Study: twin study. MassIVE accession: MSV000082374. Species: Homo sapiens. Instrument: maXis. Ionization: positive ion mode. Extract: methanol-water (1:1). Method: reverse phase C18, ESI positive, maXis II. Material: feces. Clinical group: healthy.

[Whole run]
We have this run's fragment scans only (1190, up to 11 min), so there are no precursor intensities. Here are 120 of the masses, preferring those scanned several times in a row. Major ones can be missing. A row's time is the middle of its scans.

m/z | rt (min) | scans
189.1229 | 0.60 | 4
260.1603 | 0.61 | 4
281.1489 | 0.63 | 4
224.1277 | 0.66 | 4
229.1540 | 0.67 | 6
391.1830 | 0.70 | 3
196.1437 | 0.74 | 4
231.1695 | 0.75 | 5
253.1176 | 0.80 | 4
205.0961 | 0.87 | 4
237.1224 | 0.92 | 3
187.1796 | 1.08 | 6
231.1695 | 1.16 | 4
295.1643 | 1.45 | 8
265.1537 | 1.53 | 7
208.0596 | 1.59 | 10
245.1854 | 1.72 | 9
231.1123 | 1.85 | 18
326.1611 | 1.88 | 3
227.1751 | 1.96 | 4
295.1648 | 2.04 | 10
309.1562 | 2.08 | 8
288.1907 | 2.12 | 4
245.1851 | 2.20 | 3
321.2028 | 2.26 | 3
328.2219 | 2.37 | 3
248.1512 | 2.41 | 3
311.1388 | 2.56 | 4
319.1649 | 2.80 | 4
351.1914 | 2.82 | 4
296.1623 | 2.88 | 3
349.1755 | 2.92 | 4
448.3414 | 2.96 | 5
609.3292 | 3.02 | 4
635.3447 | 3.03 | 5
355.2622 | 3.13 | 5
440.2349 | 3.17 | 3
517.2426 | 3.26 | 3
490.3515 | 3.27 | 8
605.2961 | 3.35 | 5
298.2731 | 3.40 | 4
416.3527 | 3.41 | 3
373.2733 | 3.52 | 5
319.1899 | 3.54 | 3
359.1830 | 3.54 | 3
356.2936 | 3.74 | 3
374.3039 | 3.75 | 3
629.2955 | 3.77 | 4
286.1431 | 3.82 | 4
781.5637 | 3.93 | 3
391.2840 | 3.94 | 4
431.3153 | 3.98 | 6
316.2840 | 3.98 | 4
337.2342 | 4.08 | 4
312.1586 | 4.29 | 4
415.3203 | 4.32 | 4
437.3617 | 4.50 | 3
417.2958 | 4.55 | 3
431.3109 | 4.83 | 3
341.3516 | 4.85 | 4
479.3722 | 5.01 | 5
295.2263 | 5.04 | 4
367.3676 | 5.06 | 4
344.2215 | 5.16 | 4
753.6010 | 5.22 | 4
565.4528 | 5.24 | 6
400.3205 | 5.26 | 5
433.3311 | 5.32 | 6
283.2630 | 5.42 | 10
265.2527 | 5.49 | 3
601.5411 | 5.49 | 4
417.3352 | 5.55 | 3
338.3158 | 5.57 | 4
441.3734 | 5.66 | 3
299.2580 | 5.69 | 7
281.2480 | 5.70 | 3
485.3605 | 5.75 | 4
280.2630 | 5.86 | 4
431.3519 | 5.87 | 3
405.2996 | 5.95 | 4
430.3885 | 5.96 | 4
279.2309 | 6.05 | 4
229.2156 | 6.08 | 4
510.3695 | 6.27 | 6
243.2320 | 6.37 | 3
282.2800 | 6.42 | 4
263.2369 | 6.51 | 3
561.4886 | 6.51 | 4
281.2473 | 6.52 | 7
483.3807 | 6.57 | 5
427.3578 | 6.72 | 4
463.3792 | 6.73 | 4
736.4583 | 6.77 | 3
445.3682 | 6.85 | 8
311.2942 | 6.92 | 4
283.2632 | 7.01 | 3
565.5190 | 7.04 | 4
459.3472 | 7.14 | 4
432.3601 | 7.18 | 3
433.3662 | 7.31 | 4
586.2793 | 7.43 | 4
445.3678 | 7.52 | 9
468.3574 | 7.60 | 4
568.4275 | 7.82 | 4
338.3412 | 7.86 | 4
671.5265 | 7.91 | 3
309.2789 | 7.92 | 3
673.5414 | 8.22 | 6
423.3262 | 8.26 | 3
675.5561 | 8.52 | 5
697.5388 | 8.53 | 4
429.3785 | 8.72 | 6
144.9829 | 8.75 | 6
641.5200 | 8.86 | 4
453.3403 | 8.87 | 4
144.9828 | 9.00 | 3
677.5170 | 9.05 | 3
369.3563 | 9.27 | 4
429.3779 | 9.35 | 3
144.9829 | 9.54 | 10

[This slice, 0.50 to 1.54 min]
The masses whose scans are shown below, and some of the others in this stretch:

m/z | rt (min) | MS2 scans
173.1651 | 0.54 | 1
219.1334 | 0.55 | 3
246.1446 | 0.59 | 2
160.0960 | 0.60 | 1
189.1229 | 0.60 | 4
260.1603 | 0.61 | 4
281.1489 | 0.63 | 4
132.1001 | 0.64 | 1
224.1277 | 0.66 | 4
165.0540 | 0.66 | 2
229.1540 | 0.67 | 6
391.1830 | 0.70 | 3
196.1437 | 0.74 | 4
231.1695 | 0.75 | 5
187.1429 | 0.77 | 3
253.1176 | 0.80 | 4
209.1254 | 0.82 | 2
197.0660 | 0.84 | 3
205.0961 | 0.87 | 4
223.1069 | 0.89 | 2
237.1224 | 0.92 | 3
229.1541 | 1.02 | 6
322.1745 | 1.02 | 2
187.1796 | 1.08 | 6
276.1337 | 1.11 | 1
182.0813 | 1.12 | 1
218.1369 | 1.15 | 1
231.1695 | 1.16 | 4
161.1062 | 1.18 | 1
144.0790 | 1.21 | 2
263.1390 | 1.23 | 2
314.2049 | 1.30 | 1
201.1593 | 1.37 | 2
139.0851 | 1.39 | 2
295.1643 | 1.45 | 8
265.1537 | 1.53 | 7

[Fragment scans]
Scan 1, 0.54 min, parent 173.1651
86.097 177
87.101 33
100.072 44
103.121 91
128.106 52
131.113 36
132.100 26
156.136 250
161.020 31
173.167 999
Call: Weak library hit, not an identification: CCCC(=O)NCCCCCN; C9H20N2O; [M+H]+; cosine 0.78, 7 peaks. Ranked ion formulas (unconfirmed): C9H21N2O+, score 0.83. Top candidate: [M+H]+ of C9H20N2O. Neutral losses: C2H7N to 128.106. Low-mass fragments fit 86.097 C5H12N+.

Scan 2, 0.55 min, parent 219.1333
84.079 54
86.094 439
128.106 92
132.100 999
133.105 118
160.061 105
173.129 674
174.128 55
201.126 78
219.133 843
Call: [M+H]+ of C9H18N2O4; a weak lead is Serylleucine, CC(C)CC(NC(=O)C(N)CO)C(=O)O or something close to it. Confidence 0.52. Class: Carboxylic acids and derivatives. A better scan would help confirm this.
Structure candidates for C9H18N2O4 [M+H]+, most likely first:
  Serylleucine, CC(C)CC(NC(=O)C(N)CO)C(=O)O: 33%
  CC(C)CC(NC(=O)C(O)CN)C(=O)O: 6%
  other: 61%

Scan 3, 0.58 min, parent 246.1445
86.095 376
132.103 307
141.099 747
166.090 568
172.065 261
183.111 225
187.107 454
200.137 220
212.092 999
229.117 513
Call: Likely formula C10H19N3O4 ([M+H]+, ion C10H20N3O4+).

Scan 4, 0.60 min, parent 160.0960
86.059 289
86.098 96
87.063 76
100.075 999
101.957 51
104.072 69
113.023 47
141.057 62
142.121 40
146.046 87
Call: Likely formula C7H13NO3 ([M+H]+, ion C7H14NO3+). A better scan would help confirm this. Confidence 0.88.
Structure candidates for C7H13NO3 [M+H]+, most likely first:
  C2:0 N-Acyl 5-aminovaleric acid, CC(=O)NCCCCC(=O)O: 48%
  other: 52%

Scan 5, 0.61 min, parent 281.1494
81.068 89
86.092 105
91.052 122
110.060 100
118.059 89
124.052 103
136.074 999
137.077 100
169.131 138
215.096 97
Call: [M+H]+ of C14H20N2O4; a weak lead is Tyrosyl-Valine, CC(C)C(NC(=O)C(N)Cc1ccc(O)cc1)C(=O)O or something close to it. Confidence 0.58. Class: Carboxylic acids and derivatives.
Structure candidates for C14H20N2O4 [M+H]+, most likely first:
  Tyrosyl-Valine, CC(C)C(NC(=O)C(N)Cc1ccc(O)cc1)C(=O)O: 9%
  CCCC(NC(=O)C(N)Cc1ccc(O)cc1)C(=O)O (in silico): 4%
  other: 87%

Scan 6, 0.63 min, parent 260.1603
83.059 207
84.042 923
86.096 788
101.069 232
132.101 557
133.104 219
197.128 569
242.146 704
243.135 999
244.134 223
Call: Likely formula C11H21N3O4 ([M+H]+, ion C11H22N3O4+).

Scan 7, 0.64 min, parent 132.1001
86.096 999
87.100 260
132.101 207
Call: [M+H]+ of C6H13NO2; a weak lead is Leucine, CC(C)CC(N)C(=O)O or something close to it. Confidence 0.58. Class: Carboxylic acids and derivatives.

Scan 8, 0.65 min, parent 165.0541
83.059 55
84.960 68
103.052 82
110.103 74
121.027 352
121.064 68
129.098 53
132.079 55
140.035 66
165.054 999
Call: The ion is C9H9O3+.

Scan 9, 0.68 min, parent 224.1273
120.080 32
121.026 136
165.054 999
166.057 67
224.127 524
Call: Likely formula C12H18NO3 ([M]+, ion C12H18NO3+). Confidence 0.78. Class: Benzene and substituted derivatives.
Structure candidates for C12H18NO3 [M]+, most likely first:
  4-Hydroxybenzoylcholine, C[N+](C)(C)CCOC(=O)c1ccc(O)cc1: 32%
  other: 68%

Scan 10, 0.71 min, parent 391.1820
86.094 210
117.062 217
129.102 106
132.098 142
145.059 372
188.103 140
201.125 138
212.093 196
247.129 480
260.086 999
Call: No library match. Formula: undetermined. Neutral losses: C8H13NO5 to 188.103.

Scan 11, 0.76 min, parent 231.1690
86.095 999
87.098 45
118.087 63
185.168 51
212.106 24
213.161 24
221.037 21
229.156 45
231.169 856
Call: Likely formula C11H22N2O3 ([M+H]+, ion C11H23N2O3+). Confidence 0.93. Class: Carboxylic acids and derivatives. A better scan would help confirm this.

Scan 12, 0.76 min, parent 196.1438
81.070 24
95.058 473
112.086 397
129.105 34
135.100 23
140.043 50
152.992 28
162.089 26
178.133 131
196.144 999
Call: Likely formula C10H17N3O ([M+H]+, ion C10H18N3O+). A better scan would help confirm this. Confidence 0.91.
Structure candidates for C10H17N3O [M+H]+, most likely first:
  N-[2-(1H-imidazol-4-yl)ethyl]-3-methylbutanamide, CC(C)CC(=O)NCCc1c[nH]cn1: 13%
  N-[2-(1H-imidazol-5-yl)ethyl]pentanamide, CCCCC(=O)NCCc1cnc[nH]1 (in silico): 3%
  other: 84%

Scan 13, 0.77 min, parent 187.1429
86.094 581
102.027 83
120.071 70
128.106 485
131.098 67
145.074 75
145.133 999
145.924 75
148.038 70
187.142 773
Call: [M+H]+ of C9H18N2O2; best candidate, uncertain: N-(5-acetamidopentyl)acetamide, CC(=O)NCCCCCNC(C)=O. Confidence 0.65. Class: Carboxylic acids and derivatives. A better scan would help confirm this.
Structure candidates for C9H18N2O2 [M+H]+, most likely first:
  N-(5-acetamidopentyl)acetamide, CC(=O)NCCCCCNC(C)=O: 65%
  other: 35%

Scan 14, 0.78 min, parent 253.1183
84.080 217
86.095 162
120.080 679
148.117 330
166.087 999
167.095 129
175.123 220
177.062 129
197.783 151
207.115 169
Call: [M+H]+ of C12H16N2O4; a weak lead is Ser-phe, NC(CO)C(=O)NC(Cc1ccccc1)C(=O)O or something close to it. Confidence 0.58. Class: Carboxylic acids and derivatives.
Structure candidates for C12H16N2O4 [M+H]+, most likely first:
  Ser-phe, NC(CO)C(=O)NC(Cc1ccccc1)C(=O)O: 20%
  H-Phe-Ser-OH, NC(Cc1ccccc1)C(=O)NC(CO)C(=O)O: 4%
  other: 76%

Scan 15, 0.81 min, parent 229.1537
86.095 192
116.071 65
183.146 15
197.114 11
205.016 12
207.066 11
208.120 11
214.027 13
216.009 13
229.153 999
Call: Likely formula C11H20N2O3 ([M+H]+, ion C11H21N2O3+). Confidence 0.87. Class: Carboxylic acids and derivatives.

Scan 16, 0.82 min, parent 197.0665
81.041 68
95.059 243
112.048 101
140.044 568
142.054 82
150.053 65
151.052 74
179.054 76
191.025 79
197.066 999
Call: [M+H]+ of C7H8N4O3; best candidate, uncertain: 1,7-dimethyluric acid, Cn1c(=O)[nH]c2[nH]c(=O)n(C)c2c1=O. Confidence 0.67. Class: Imidazopyrimidines.
Structure candidates for C7H8N4O3 [M+H]+, most likely first:
  1,7-dimethyluric acid, Cn1c(=O)[nH]c2[nH]c(=O)n(C)c2c1=O: 67%
  1,9-dimethyluric acid, Cn1c(=O)[nH]c2c([nH]c(=O)n2C)c1=O: 12%
  other: 21%

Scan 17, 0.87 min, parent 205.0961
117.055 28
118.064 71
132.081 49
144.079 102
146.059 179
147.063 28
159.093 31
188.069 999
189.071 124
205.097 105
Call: Likely Tryptophan, NC(Cc1c[nH]c2ccccc12)C(=O)O (C11H12N2O2, [M+H]+). Confidence 0.84. Class: Indoles and derivatives.
Structure candidates for C11H12N2O2 [M+H]+, most likely first:
  Tryptophan, NC(Cc1c[nH]c2ccccc12)C(=O)O: 84%
  other: 16%

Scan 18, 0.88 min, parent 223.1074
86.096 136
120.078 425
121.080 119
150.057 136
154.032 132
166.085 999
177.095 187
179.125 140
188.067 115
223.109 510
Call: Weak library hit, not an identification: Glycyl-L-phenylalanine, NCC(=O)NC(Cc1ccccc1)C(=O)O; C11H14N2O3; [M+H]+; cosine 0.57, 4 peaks. Ranked ion formulas (unconfirmed): C11H15N2O3+, score 0.34. Low-mass fragments fit 86.096 C5H12N+.

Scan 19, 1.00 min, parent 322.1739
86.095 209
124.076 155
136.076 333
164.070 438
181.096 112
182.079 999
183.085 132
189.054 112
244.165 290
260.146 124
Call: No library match. Formula: undetermined. Low-mass fragments fit 124.076 C7H10NO+, 86.095 C5H12N+.

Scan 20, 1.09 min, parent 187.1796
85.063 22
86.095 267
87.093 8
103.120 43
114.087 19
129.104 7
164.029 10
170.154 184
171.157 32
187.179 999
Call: Likely formula C10H22N2O ([M+H]+, ion C10H23N2O+). A better scan would help confirm this. Confidence 0.93.

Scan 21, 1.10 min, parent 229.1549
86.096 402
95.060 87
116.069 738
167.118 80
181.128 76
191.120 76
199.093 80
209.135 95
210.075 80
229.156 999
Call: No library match. Ranked ion formulas (unconfirmed): C11H21N2O3+, score 0.56. Top candidate: [M+H]+ of C11H20N2O3. Low-mass fragments fit 167.118 C9H15N2O+, 116.069 C5H10NO2+, 95.060 C5H7N2+, 86.096 C5H12N+.

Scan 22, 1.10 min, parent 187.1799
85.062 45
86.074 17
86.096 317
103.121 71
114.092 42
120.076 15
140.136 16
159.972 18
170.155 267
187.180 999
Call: The ion is C10H23N2O+. A better scan would help confirm this.

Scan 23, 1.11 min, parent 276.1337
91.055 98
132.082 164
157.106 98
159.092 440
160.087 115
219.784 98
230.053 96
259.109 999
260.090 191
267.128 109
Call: Ion formula probably C14H18N3O3+.

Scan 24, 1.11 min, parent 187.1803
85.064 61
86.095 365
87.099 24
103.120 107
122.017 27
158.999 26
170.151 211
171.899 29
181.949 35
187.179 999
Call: Likely formula C10H22N2O ([M+H]+, ion C10H23N2O+). A better scan would help confirm this. Confidence 0.93.

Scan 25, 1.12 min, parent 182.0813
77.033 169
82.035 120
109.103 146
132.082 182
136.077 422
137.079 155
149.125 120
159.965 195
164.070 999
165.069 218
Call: Likely formula C9H11NO3 ([M+H]+, ion C9H12NO3+). Much of the strong signal is not assigned to this ion.

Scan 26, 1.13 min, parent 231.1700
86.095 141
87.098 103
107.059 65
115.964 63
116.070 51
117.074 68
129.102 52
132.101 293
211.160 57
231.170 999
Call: Ion formula probably C11H23N2O3+.

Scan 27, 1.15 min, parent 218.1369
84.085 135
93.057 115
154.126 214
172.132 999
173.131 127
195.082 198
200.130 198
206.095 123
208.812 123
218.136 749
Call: Ion formula probably C10H20NO4+.

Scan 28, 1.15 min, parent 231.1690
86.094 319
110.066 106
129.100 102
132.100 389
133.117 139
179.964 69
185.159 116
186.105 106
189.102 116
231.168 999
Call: Likely formula C11H22N2O3 ([M+H]+, ion C11H23N2O3+).

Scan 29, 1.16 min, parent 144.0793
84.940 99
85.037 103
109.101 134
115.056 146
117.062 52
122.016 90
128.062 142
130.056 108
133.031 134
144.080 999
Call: Ion formula probably C10H10N+. A better scan would help confirm this.

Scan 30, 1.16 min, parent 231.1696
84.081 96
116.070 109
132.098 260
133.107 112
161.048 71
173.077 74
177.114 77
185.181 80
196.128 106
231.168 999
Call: The ion is C11H23N2O3+. A better scan would help confirm this.

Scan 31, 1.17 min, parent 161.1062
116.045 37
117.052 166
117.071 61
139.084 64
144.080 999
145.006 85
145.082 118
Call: Likely formula C10H12N2 ([M+H]+, ion C10H13N2+). Confidence 0.89. Class: Indoles and derivatives. A better scan would help confirm this.
Structure candidates for C10H12N2 [M+H]+, most likely first:
  Tryptamine, NCCc1c[nH]c2ccccc12: 18%
  other: 82%

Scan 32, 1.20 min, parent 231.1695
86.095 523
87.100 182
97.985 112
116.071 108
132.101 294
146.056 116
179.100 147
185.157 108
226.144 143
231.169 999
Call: Likely formula C11H22N2O3 ([M+H]+, ion C11H23N2O3+).

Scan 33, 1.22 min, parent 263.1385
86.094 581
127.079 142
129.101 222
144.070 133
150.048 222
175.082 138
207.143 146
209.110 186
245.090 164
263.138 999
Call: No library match. Formula: undetermined.

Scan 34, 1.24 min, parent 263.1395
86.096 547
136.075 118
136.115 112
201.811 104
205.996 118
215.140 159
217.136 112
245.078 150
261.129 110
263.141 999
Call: Ion formula probably C11H23N2O3S+. A better scan would help confirm this.

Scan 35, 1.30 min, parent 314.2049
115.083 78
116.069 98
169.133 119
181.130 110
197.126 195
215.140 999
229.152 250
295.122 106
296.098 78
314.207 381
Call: Ion formula probably C15H28N3O4+. A better scan would help confirm this. Confidence 0.72.
Structure candidates for C15H27N3O4 [M+H]+, most likely first:
  Val-Pro-Val, CC(C)C(N)C(=O)N1CCCC1C(=O)NC(C(=O)O)C(C)C: 13%
  Val-Val-Pro, CC(C)C(N)C(=O)NC(C(=O)N1CCCC1C(=O)O)C(C)C: 12%
  other: 75%

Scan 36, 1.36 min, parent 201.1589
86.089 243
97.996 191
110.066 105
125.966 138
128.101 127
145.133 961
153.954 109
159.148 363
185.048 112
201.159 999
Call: The ion is C10H21N2O2+. A better scan would help confirm this.

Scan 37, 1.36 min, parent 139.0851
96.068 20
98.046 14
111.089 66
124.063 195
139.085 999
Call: Likely formula C7H10N2O ([M+H]+, ion C7H11N2O+). A better scan would help confirm this. Confidence 0.74.
Structure candidates for C7H10N2O [M+H]+, most likely first:
  2-ethyl-3-methoxypyrazine, CCc1nccnc1OC: 32%
  2-Methoxy-3,5-dimethylpyrazine, COc1ncc(C)nc1C: 12%
  2,4-Diaminoanisole, COc1ccc(N)cc1N: 7%
  other: 49%

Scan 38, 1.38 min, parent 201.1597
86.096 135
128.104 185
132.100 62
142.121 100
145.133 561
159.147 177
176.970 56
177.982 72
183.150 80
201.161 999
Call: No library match. Formula: undetermined. Low-mass fragments fit 86.096 C5H12N+.

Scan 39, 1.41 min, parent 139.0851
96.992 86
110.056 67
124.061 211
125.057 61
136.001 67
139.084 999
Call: Ion formula probably C7H11N2O+. A better scan would help confirm this.

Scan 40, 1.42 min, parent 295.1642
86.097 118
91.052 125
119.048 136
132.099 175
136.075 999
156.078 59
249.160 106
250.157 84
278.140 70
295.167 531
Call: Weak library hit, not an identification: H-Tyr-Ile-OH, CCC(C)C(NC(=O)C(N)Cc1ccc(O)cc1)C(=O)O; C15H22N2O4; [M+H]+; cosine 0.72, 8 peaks. Ranked ion formulas (unconfirmed): C15H23N2O4+, score 0.89. Top candidate: [M+H]+ of C15H22N2O4. Low-mass fragments fit 86.097 C5H12N+.

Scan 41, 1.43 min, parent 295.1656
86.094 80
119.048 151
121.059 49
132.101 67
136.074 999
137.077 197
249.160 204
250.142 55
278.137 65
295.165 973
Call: [M+H]+ of C15H22N2O4; probably H-Tyr-Leu-OH, CC(C)CC(NC(=O)C(N)Cc1ccc(O)cc1)C(=O)O or a near isomer. Confidence 0.78. Class: Carboxylic acids and derivatives.

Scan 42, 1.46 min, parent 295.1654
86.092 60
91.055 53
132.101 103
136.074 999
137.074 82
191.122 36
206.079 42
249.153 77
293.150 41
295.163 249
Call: Likely formula C15H22N2O4 ([M+H]+, ion C15H23N2O4+). Confidence 0.97. Class: Carboxylic acids and derivatives.
Structure candidates for C15H22N2O4 [M+H]+, most likely first:
  H-Tyr-Ile-OH, CCC(C)C(NC(=O)C(N)Cc1ccc(O)cc1)C(=O)O: 14%
  H-Tyr-Leu-OH, CC(C)CC(NC(=O)C(N)Cc1ccc(O)cc1)C(=O)O: 11%
  CCCCC(NC(=O)C(N)Cc1ccc(O)cc1)C(=O)O: 4%
  other: 71%

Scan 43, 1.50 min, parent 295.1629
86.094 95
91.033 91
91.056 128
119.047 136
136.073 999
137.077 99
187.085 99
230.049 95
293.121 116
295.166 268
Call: Likely formula C15H22N2O4 ([M+H]+, ion C15H23N2O4+). Confidence 0.87. Class: Carboxylic acids and derivatives.

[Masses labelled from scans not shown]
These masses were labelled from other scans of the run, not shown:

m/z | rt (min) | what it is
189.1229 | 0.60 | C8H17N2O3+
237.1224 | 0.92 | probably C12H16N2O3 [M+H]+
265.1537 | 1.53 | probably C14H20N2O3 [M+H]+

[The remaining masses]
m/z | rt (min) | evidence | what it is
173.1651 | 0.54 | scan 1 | unlabelled
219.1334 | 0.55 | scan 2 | tentatively Serylleucine or an isomer, C9H18N2O4 [M+H]+
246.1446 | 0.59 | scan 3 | probably C10H19N3O4 [M+H]+
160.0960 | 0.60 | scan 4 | probably C7H13NO3 [M+H]+
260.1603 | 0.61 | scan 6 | probably C11H21N3O4 [M+H]+
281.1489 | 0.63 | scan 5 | tentatively Tyrosyl-Valine or an isomer, C14H20N2O4 [M+H]+
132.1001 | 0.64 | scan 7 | tentatively Leucine or an isomer, C6H13NO2 [M+H]+
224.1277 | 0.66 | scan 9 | probably C12H18NO3 [M]+
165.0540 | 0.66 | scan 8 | probably C9H9O3+
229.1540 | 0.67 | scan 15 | probably C11H20N2O3 [M+H]+
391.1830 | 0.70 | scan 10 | unlabelled
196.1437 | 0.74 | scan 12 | probably C10H17N3O [M+H]+
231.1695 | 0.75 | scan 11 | probably C11H22N2O3 [M+H]+
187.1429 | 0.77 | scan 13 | tentatively N-(5-acetamidopentyl)acetamide, C9H18N2O2 [M+H]+
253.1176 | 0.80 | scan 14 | tentatively Ser-phe or an isomer, C12H16N2O4 [M+H]+
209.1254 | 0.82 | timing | probably [M+Na]+ of the molecule that gives 187.1429 (tentatively N-(5-acetamidopentyl)acetamide)
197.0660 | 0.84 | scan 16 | tentatively 1,7-dimethyluric acid, C7H8N4O3 [M+H]+
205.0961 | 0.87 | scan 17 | likely Tryptophan, C11H12N2O2 [M+H]+
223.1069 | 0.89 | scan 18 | unlabelled
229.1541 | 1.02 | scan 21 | unlabelled
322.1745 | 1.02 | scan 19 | unlabelled
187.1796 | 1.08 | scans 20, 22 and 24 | probably C10H22N2O [M+H]+
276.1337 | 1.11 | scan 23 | tentatively C14H18N3O3+
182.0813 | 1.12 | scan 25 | probably C9H11NO3 [M+H]+ (the spectrum may be mixed)
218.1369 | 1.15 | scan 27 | tentatively C10H20NO4+
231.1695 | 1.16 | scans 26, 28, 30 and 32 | probably C11H22N2O3 [M+H]+
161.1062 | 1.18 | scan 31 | probably C10H12N2 [M+H]+
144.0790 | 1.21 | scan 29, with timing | probably [M+H-NH3]+ of the molecule that gives 161.1062 (C10H12N2)
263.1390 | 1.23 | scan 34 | tentatively C11H23N2O3S+
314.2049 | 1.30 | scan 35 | tentatively C15H28N3O4+
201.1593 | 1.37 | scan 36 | probably C10H21N2O2+
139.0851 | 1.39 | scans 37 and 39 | probably C7H10N2O [M+H]+
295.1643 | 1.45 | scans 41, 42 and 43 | likely H-Tyr-Leu-OH or an isomer, C15H22N2O4 [M+H]+

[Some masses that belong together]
- At 0.77 min, 2 masses probably come from one molecule, tentatively N-(5-acetamidopentyl)acetamide (C9H18N2O2): 187.1429 [M+H]+ and 209.1254 [M+Na]+.
- At 1.18 min, 2 masses probably come from one molecule, C10H12N2: 161.1062 [M+H]+ and 144.0790 [M+H-NH3]+.